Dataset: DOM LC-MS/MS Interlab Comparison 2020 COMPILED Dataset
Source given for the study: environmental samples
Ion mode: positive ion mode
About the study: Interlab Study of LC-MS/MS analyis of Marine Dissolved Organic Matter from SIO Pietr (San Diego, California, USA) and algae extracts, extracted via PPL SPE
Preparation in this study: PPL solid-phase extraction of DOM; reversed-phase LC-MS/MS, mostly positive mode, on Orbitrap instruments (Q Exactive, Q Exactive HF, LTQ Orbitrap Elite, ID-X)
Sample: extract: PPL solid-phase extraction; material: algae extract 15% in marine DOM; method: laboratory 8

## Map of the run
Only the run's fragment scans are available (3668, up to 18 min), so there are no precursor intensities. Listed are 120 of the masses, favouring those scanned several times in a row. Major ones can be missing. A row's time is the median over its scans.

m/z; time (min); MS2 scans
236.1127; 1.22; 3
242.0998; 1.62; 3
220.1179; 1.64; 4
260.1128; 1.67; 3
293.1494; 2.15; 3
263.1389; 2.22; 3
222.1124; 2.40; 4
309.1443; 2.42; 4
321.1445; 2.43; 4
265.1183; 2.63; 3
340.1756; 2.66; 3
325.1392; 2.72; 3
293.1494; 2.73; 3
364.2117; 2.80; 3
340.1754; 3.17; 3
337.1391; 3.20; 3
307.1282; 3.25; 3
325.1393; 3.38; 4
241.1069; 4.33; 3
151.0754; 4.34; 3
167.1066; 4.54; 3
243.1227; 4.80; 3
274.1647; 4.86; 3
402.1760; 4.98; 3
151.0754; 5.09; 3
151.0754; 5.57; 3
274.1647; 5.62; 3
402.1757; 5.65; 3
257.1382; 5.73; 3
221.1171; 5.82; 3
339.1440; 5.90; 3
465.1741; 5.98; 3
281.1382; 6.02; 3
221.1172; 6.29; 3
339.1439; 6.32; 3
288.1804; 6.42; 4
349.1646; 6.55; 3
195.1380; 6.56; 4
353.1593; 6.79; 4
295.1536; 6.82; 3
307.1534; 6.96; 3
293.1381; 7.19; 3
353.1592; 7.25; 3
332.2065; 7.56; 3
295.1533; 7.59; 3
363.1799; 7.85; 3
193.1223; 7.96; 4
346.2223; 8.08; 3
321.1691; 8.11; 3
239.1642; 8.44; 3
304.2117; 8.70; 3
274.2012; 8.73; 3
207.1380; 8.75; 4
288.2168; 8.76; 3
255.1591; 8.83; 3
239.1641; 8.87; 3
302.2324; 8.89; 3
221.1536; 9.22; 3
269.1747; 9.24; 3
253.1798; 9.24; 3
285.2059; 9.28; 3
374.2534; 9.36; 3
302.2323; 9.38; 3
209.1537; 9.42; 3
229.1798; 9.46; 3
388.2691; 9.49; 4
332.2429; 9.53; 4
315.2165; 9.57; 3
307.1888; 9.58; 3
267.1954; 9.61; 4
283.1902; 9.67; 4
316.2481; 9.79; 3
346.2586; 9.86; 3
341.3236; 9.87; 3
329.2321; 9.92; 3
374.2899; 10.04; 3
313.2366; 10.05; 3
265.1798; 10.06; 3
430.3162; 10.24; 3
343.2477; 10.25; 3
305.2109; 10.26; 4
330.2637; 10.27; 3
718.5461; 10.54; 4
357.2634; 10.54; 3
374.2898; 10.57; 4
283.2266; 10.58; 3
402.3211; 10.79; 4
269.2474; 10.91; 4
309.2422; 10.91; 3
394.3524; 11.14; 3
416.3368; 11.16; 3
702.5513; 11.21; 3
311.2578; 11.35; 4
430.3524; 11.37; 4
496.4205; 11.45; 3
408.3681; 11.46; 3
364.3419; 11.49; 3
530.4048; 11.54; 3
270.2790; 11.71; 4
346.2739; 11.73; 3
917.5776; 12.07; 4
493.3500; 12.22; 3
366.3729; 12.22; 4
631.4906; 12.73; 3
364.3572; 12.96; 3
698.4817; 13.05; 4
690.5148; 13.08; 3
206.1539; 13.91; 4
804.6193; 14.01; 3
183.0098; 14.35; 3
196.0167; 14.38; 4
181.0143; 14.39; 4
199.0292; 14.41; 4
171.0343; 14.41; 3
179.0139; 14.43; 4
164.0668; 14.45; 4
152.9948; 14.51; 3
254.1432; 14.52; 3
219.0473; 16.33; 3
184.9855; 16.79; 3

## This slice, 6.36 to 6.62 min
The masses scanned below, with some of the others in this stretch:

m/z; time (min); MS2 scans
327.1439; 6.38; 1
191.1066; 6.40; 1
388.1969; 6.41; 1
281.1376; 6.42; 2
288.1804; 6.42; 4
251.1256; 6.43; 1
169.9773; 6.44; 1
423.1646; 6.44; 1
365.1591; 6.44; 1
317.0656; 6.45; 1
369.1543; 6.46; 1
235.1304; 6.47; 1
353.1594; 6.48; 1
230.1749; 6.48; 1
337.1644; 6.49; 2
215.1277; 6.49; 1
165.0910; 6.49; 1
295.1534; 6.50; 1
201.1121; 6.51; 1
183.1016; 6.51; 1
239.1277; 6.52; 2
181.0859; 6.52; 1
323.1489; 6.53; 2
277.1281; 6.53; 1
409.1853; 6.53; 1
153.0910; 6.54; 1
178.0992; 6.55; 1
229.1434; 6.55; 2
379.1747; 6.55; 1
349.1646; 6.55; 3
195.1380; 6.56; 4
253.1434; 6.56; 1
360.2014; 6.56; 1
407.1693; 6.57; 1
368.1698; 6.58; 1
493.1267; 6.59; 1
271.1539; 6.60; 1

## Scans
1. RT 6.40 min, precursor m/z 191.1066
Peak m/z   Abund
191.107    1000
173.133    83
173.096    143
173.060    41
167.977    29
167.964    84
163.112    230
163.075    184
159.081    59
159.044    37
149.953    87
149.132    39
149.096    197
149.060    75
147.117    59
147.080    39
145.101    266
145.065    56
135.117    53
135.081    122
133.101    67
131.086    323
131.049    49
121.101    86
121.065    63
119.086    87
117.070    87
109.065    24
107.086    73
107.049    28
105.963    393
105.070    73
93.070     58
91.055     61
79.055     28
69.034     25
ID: Ion formula C12H15O2+; adduct and structure open. Confidence 1.00.
Peak formulas, by exact mass:
- 191.107: C12H15O2+ (precursor)
- 173.096: C12H13O+ loss of H2O
- 163.112: C11H15O+ loss of CO
- 163.075: C10H11O2+ loss of C2H4
- 159.081: C11H11O+ loss of CH4O
- 149.096: C10H13O+ loss of C2H2O
- 149.060: C9H9O2+ loss of C3H6
- 147.117: C11H15+ loss of CO2
- 147.080: C10H11O+ loss of C2H4O
- 145.101: C11H13+ loss of CH2O2
- 145.065: C10H9O+ loss of C2H6O
- 135.117: C10H15+ loss of C2O2
- 135.081: C9H11O+ loss of C3H4O
- 133.101: C10H13+ loss of C2H2O2
- 131.086: C10H11+ loss of C2H4O2
- 131.049: C9H7O+ loss of C3H8O
- 121.101: C9H13+ loss of C3H2O2
- 121.065: C8H9O+ loss of C4H6O
- 119.086: C9H11+ loss of C3H4O2
- 117.070: C9H9+ loss of C3H6O2
- 109.065: C7H9O+ loss of C5H6O
- 107.086: C8H11+ loss of C4H4O2
- 107.049: C7H7O+ loss of C5H8O
- 105.070: C8H9+ loss of C4H6O2
- 93.070: C7H9+ loss of C5H6O2
- 91.055: C7H7+
- 79.055: C6H7+
- 69.034: C4H5O+

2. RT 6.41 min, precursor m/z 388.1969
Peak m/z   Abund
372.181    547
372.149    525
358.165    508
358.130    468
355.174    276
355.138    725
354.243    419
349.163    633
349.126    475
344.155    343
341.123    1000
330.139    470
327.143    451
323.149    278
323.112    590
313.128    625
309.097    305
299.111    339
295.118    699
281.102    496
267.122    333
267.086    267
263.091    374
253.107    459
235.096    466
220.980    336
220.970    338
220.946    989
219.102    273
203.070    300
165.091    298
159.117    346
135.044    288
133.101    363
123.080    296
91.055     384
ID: Tentative composition C18H30NO8+. A better scan would help confirm this. Some main peaks are unassigned, so the spectrum may be mixed.

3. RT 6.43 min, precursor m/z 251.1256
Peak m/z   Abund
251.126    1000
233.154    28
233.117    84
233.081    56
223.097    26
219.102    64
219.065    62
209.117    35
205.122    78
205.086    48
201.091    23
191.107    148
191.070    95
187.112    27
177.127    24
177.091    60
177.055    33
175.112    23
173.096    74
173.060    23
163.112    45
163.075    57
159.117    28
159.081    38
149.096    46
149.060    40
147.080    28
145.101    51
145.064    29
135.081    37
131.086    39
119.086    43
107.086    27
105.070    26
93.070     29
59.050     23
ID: C12H20NaO4+; most likely C12H20O4 as [M+Na]+. No structure assigned. Confidence 0.85.
Peak formulas, by exact mass:
- 251.126: C12H20NaO4+ (precursor)
- 209.117: C12H17O3+
- 191.107: C12H15O2+
- 177.127: C12H17O+
- 177.091: C11H13O2+
- 175.112: C12H15O+
- 173.096: C12H13O+
- 163.112: C11H15O+
- 163.075: C10H11O2+
- 159.117: C12H15+
- 159.081: C11H11O+
- 149.096: C10H13O+
- 149.060: C9H9O2+
- 147.080: C10H11O+
- 145.101: C11H13+
- 145.064: C10H9O+
- 135.081: C9H11O+
- 131.086: C10H11+
- 119.086: C9H11+
- 107.086: C8H11+
- 105.070: C8H9+
- 93.070: C7H9+
- 59.050: C3H7O+

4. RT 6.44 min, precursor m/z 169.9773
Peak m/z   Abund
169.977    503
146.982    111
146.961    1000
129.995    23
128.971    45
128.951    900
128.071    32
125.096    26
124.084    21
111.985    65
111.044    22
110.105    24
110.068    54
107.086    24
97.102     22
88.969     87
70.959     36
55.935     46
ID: Likely inorganic or metal-containing ion. Confidence 0.80.

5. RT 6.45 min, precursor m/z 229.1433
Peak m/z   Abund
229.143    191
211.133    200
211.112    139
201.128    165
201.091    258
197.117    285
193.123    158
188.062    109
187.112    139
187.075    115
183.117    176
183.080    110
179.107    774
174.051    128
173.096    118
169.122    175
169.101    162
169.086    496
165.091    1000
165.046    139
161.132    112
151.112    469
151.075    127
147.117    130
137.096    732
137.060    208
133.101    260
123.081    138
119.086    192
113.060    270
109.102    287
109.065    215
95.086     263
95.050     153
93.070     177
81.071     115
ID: C12H21O4+; most likely C12H20O4 as [M+H]+. No structure assigned. Confidence 0.97.
Peak formulas, by exact mass:
- 229.143: C12H21O4+ (precursor)
- 211.133: C12H19O3+ loss of H2O
- 197.117: C11H17O3+ loss of CH4O
- 193.123: C12H17O2+ loss of 2 H2O
- 179.107: C11H15O2+
- 169.122: C10H17O2+ loss of C2H4O2
- 169.086: C9H13O3+ loss of C3H8O
- 165.091: C10H13O2+
- 151.112: C10H15O+ loss of C2H6O3
- 151.075: C9H11O2+
- 147.117: C11H15+
- 137.096: C9H13O+ loss of C3H8O3
- 133.101: C10H13+
- 123.081: C8H11O+
- 119.086: C9H11+
- 113.060: C6H9O2+
- 109.102: C8H13+
- 109.065: C7H9O+
- 95.086: C7H11+
- 95.050: C6H7O+
- 93.070: C7H9+
- 81.071: C6H9+

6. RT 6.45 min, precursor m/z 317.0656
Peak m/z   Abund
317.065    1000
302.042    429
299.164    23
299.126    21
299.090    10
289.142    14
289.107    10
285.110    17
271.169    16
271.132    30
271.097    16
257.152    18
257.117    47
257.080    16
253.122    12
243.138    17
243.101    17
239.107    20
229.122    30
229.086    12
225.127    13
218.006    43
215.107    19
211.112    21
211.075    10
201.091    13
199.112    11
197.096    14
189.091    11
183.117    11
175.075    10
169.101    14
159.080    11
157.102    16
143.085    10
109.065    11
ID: Ion formula C16H13O7+; adduct and structure open. Confidence 0.99.
Peak formulas, by exact mass:
- 317.065: C16H13O7+ (precursor)
- 302.042: C15H10O7+•

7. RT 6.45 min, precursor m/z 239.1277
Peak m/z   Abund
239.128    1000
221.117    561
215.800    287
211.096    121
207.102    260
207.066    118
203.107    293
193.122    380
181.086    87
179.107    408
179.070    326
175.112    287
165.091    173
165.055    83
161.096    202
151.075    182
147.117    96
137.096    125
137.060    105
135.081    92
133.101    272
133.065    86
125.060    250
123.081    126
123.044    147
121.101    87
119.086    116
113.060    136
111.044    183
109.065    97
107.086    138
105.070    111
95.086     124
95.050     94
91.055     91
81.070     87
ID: Ion formula C13H19O4+; adduct and structure open. Confidence 1.00.
Peak formulas, by exact mass:
- 239.128: C13H19O4+ (precursor)
- 221.117: C13H17O3+ loss of H2O
- 211.096: C11H15O4+ loss of C2H4
- 207.102: C12H15O3+ loss of CH4O
- 203.107: C13H15O2+ loss of 2 H2O
- 193.122: C12H17O2+ loss of CH2O2
- 181.086: C10H13O3+ loss of C3H6O
- 179.107: C11H15O2+ loss of C2H4O2
- 179.070: C10H11O3+ loss of C3H8O
- 175.112: C12H15O+ loss of CH2O2 + H2O
- 165.091: C10H13O2+ loss of C3H6O2
- 165.055: C9H9O3+ loss of C4H10O
- 161.096: C11H13O+ loss of C2H6O3
- 151.075: C9H11O2+ loss of C4H8O2
- 147.117: C11H15+ loss of C2H4O4
- 137.096: C9H13O+
- 137.060: C8H9O2+
- 135.081: C9H11O+
- 133.101: C10H13+
- 133.065: C9H9O+
- 125.060: C7H9O2+
- 123.081: C8H11O+
- 123.044: C7H7O2+
- 121.101: C9H13+
- 119.086: C9H11+
- 113.060: C6H9O2+
- 111.044: C6H7O2+
- 109.065: C7H9O+
- 107.086: C8H11+
- 105.070: C8H9+
- 95.086: C7H11+
- 95.050: C6H7O+
- 91.055: C7H7+
- 81.070: C6H9+

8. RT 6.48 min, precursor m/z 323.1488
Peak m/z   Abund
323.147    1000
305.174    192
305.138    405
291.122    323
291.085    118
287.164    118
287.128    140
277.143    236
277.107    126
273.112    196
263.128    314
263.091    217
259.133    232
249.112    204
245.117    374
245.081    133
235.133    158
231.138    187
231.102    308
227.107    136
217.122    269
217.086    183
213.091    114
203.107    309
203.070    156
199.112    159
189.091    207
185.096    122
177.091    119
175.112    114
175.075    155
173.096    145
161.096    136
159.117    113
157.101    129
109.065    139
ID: Losses from the precursor: 2 H2O to 287.128, CH2O2 to 277.143, C2H4O2 to 263.128, CH2O2 + H2O to 259.133. Small ions: 159.117 C12H15+, 157.101 C12H13+, 109.065 C7H9O+. Formula: undetermined. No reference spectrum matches.

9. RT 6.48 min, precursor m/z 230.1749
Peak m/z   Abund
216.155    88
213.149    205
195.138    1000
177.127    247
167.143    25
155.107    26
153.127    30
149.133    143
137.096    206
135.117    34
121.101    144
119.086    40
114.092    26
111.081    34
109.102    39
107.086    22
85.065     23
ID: Level 3: related to the [M+NH4]+ ion of gamma-Decalactone, CCCCCCC1CCC(=O)O1, with +C2H2O (+42.0106 Da). Ion C12H24NO3+, neutral C12H20O3. The scaffold is a hypothesis.
Peak formulas, by exact mass:
- 213.149: C12H21O3+ loss of NH3
- 195.138: C12H19O2+ loss of H2O + NH3
- 177.127: C12H17O+ loss of 2 H2O + NH3
- 155.107: C9H15O2+ loss of C3H9NO
- 153.127: C10H17O+ loss of C2H7NO2
- 137.096: C9H13O+
- 135.117: C10H15+
- 111.081: C7H11O+
- 109.102: C8H13+
- 107.086: C8H11+

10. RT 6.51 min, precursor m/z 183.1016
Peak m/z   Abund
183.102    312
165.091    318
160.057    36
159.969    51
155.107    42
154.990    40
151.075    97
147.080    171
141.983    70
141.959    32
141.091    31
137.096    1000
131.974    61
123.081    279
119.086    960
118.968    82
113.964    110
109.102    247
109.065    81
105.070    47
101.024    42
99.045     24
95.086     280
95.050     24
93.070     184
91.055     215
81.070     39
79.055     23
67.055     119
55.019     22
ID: C10H15O3+; most likely C10H14O3 as [M+H]+. No structure assigned. A better scan would help confirm this. Confidence 0.75.
Peak formulas, by exact mass:
- 183.102: C10H15O3+ (precursor)
- 165.091: C10H13O2+ loss of H2O
- 155.107: C9H15O2+ loss of CO
- 151.075: C9H11O2+ loss of CH4O
- 147.080: C10H11O+ loss of 2 H2O
- 137.096: C9H13O+ loss of CH2O2
- 123.081: C8H11O+ loss of C2H4O2
- 119.086: C9H11+ loss of CH2O2 + H2O
- 109.102: C8H13+ loss of C2H2O3
- 109.065: C7H9O+ loss of C3H6O2
- 105.070: C8H9+ loss of C2H6O3
- 101.024: C4H5O3+ loss of C6H10
- 95.086: C7H11+ loss of C3H4O3
- 93.070: C7H9+ loss of C3H6O3
- 91.055: C7H7+ loss of C3H8O3
- 67.055: C5H7+

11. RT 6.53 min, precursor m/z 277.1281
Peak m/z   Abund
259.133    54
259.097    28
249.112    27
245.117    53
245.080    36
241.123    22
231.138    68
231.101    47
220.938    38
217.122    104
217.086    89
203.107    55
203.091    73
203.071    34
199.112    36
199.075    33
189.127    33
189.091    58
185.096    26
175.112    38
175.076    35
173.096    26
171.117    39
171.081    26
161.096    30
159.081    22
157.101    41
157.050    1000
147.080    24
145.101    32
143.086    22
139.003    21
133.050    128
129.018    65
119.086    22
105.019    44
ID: Tentatively Triethyl citrate, CCOC(=O)CC(O)(CC(=O)OCC)C(=O)OCC (C12H20O7, [M+H]+). Confidence 0.67.
Peak formulas, by exact mass:
- 203.091: C9H15O5+ loss of C3H6O2
- 157.050: C7H9O4+
- 133.050: C5H9O4+
- 129.018: C5H5O4+
- 105.019: C3H5O4+
Chance of each structure for C12H20O7 [M+H]+:
- Triethyl citrate, CCOC(=O)CC(O)(CC(=O)OCC)C(=O)OCC 67%
- other 33%

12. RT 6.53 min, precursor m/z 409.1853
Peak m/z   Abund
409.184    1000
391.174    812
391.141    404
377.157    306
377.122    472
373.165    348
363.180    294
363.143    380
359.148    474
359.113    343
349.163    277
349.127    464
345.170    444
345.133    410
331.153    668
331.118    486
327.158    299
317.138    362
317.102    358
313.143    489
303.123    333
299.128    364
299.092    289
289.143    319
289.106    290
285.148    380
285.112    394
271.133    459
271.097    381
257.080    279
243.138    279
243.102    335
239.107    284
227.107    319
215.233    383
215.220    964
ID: C21H29O8+; most likely C21H28O8 as [M+H]+. No structure assigned.

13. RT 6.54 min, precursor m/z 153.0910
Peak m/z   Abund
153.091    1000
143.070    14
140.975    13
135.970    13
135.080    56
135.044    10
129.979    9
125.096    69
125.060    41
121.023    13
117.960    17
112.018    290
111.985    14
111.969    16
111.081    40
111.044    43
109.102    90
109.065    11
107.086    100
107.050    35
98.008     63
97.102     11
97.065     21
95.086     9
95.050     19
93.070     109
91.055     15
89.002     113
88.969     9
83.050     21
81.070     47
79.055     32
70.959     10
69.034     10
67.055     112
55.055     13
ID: Ion formula C9H13O2+; adduct and structure open. Confidence 1.00.
Peak formulas, by exact mass:
- 153.091: C9H13O2+ (precursor)
- 135.080: C9H11O+ loss of H2O
- 125.096: C8H13O+ loss of CO
- 125.060: C7H9O2+ loss of C2H4
- 111.081: C7H11O+ loss of C2H2O
- 111.044: C6H7O2+ loss of C3H6
- 109.102: C8H13+ loss of CO2
- 107.086: C8H11+ loss of CH2O2
- 107.050: C7H7O+ loss of C2H6O
- 97.065: C6H9O+ loss of C3H4O
- 95.050: C6H7O+ loss of C3H6O
- 93.070: C7H9+ loss of C2H4O2
- 91.055: C7H7+ loss of C2H6O2
- 83.050: C5H7O+ loss of C4H6O
- 81.070: C6H9+ loss of C3H4O2
- 79.055: C6H7+ loss of C3H6O2
- 67.055: C5H7+ loss of C4H6O2
- 55.055: C4H7+ loss of C5H6O2

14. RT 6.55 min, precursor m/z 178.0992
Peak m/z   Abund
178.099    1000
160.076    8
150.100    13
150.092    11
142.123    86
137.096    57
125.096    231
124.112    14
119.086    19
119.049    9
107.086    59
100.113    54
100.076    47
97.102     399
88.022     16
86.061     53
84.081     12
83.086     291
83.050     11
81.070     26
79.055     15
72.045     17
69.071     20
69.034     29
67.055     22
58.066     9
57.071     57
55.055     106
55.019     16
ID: C8H17ClNO+; most likely C8H16ClNO as [M+H]+. No structure assigned. Confidence 0.88.
Peak formulas, by exact mass:
- 178.099: C8H17ClNO+ (precursor)
- 142.123: C8H16NO+ loss of HCl
- 100.113: C6H14N+ loss of C2H3ClO
- 100.076: C5H10NO+ loss of C3H7Cl
- 97.102: C7H13+ loss of CH4ClNO
- 86.061: C4H8NO+ loss of C4H9Cl
- 83.086: C6H11+ loss of C2H6ClNO
- 81.070: C6H9+
- 72.045: C3H6NO+
- 69.071: C5H9+
- 69.034: C4H5O+
- 67.055: C5H7+
- 57.071: C4H9+
- 55.055: C4H7+
- 55.019: C3H3O+
Chance of each structure for C8H16ClNO [M+H]+:
- 8-chlorooctanamide, NC(=O)CCCCCCCCl 34%
- 3-chlorooctanamide, CCCCCC(Cl)CC(N)=O 6%
- other 60%

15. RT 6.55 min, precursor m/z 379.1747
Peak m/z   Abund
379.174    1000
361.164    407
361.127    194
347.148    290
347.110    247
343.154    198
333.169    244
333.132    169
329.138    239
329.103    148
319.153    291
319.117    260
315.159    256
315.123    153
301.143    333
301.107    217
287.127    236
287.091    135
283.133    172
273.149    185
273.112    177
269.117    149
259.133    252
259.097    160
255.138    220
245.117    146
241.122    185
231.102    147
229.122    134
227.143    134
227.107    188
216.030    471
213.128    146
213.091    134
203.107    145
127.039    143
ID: C20H27O7+; most likely C20H26O7 as [M+H]+. No structure assigned. Confidence 0.97.
Peak formulas, by exact mass:
- 379.174: C20H27O7+ (precursor)
- 343.154: C20H23O5+ loss of 2 H2O
- 329.138: C19H21O5+
- 319.117: C17H19O6+ loss of C3H8O
- 315.159: C19H23O4+ loss of CH2O2 + H2O
- 315.123: C18H19O5+
- 301.143: C18H21O4+ loss of C2H6O3
- 287.127: C17H19O4+ loss of C3H8O3
- 283.133: C18H19O3+
- 273.149: C17H21O3+
- 273.112: C16H17O4+
- 269.117: C17H17O3+
- 259.133: C16H19O3+
- 259.097: C15H15O4+
- 255.138: C17H19O2+
- 245.117: C15H17O3+
- 241.122: C16H17O2+
- 231.102: C14H15O3+
- 229.122: C15H17O2+
- 227.143: C16H19O+
- 227.107: C15H15O2+
- 213.128: C15H17O+
- 213.091: C14H13O2+
- 203.107: C13H15O2+
- 127.039: C6H7O3+

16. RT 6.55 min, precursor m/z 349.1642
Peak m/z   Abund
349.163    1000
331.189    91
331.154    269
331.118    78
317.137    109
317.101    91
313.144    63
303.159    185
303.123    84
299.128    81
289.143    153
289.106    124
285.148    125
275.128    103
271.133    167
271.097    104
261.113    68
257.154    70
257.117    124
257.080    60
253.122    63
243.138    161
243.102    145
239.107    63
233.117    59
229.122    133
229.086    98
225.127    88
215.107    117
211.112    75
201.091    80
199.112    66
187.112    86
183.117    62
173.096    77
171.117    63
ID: Losses from the precursor: H2O to 331.154, CH2O2 to 303.159, C2H4O2 to 289.143, CH2O2 + H2O to 285.148. Small ions: 171.117 C13H15+. Formula: undetermined. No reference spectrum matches.

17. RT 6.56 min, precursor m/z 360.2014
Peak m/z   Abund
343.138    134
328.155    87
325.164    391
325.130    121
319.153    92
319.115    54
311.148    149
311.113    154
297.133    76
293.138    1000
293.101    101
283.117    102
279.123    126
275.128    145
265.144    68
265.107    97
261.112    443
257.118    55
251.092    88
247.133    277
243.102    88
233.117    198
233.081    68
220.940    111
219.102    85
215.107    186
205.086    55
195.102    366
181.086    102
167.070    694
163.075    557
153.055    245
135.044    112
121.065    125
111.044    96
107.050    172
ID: C17H30NO7+; most likely C17H26O7 as [M+NH4]+. No structure assigned. Confidence 0.99.
Peak formulas, by exact mass:
- 325.164: C17H25O6+ loss of H2O + NH3
- 297.133: C15H21O6+
- 293.138: C16H21O5+
- 279.123: C15H19O5+
- 275.128: C16H19O4+
- 265.144: C15H21O4+
- 265.107: C14H17O5+
- 261.112: C15H17O4+
- 257.118: C16H17O3+
- 247.133: C15H19O3+
- 243.102: C15H15O3+
- 233.117: C14H17O3+
- 215.107: C14H15O2+
- 195.102: C11H15O3+
- 181.086: C10H13O3+
- 167.070: C9H11O3+
- 163.075: C10H11O2+
- 153.055: C8H9O3+
- 135.044: C8H7O2+
- 121.065: C8H9O+
- 111.044: C6H7O2+
- 107.050: C7H7O+

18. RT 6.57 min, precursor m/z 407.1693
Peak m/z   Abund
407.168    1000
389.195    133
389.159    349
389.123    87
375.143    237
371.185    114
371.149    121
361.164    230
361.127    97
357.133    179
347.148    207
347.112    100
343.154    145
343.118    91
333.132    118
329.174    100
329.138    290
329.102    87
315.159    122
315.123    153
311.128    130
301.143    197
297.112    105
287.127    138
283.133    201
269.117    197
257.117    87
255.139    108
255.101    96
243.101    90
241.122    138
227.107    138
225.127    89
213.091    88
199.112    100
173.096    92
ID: Losses from the precursor: H2O to 389.159, CH2O2 to 361.164, C2H4O2 to 347.148, CH2O2 + H2O to 343.154. Formula: undetermined. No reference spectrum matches.

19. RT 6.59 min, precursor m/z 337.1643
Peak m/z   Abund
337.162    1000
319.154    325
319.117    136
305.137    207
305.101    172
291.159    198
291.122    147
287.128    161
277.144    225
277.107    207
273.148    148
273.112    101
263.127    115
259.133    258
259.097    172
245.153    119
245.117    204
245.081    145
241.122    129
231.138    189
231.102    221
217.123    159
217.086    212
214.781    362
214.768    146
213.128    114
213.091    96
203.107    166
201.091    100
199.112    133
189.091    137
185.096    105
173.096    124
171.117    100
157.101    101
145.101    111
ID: Losses from the precursor: H2O to 319.154, CH2O2 to 291.159, C2H4O2 to 277.144, CH2O2 + H2O to 273.148. Small ions: 171.117 C13H15+, 157.101 C12H13+, 145.101 C11H13+. Formula: undetermined. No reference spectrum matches.

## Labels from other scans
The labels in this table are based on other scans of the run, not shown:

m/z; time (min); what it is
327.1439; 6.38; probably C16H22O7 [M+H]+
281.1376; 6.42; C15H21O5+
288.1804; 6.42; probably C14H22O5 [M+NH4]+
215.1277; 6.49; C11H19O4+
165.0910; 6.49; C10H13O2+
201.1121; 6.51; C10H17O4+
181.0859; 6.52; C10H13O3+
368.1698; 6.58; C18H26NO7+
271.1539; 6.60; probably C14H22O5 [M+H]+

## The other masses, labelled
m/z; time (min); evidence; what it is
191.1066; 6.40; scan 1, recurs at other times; C12H15O2+ (perhaps background, or a peak's tail)
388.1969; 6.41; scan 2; tentatively C18H30NO8+ (the spectrum may be mixed)
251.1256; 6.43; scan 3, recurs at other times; probably C12H20O4 [M+Na]+ (perhaps background, or a peak's tail)
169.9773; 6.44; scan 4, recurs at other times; probably an inorganic or metal-containing ion (perhaps background, or a peak's tail)
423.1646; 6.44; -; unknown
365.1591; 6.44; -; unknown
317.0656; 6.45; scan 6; C16H13O7+
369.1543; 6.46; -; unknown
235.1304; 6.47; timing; probably [M+Na]+ of the molecule that gives 230.1749 (C12H20O3)
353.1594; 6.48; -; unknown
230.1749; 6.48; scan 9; probably C12H20O3 [M+NH4]+
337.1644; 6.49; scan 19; unknown
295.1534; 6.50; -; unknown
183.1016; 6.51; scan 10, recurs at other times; probably C10H14O3 [M+H]+ (perhaps background, or a peak's tail)
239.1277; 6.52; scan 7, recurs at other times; C13H19O4+ (perhaps background, or a peak's tail)
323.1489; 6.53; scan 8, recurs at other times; unknown (perhaps background, or a peak's tail)
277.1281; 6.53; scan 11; tentatively Triethyl citrate, C12H20O7 [M+H]+, usually a lab contaminant
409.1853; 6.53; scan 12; probably C21H28O8 [M+H]+
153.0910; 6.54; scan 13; C9H13O2+
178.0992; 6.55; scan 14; probably C8H16ClNO [M+H]+
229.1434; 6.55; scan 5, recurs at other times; probably C12H20O4 [M+H]+ (perhaps background, or a peak's tail)
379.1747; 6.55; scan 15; probably C20H26O7 [M+H]+
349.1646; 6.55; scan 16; unknown
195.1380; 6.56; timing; probably [M+H-H2O]+ of the molecule that gives 230.1749 (C12H20O3)
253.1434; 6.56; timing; probably [M+H-H2O]+ of the molecule that gives 271.1539 (C14H22O5)
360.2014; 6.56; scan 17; probably C17H26O7 [M+NH4]+
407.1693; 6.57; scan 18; unknown
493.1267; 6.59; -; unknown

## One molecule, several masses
- At 6.48 min, 3 masses probably come from one molecule, C12H20O3: 230.1749 [M+NH4]+, 235.1304 [M+Na]+ and 195.1380 [M+H-H2O]+.
- At 6.60 min, 2 masses probably come from one molecule, C14H22O5: 271.1539 [M+H]+ and 253.1434 [M+H-H2O]+.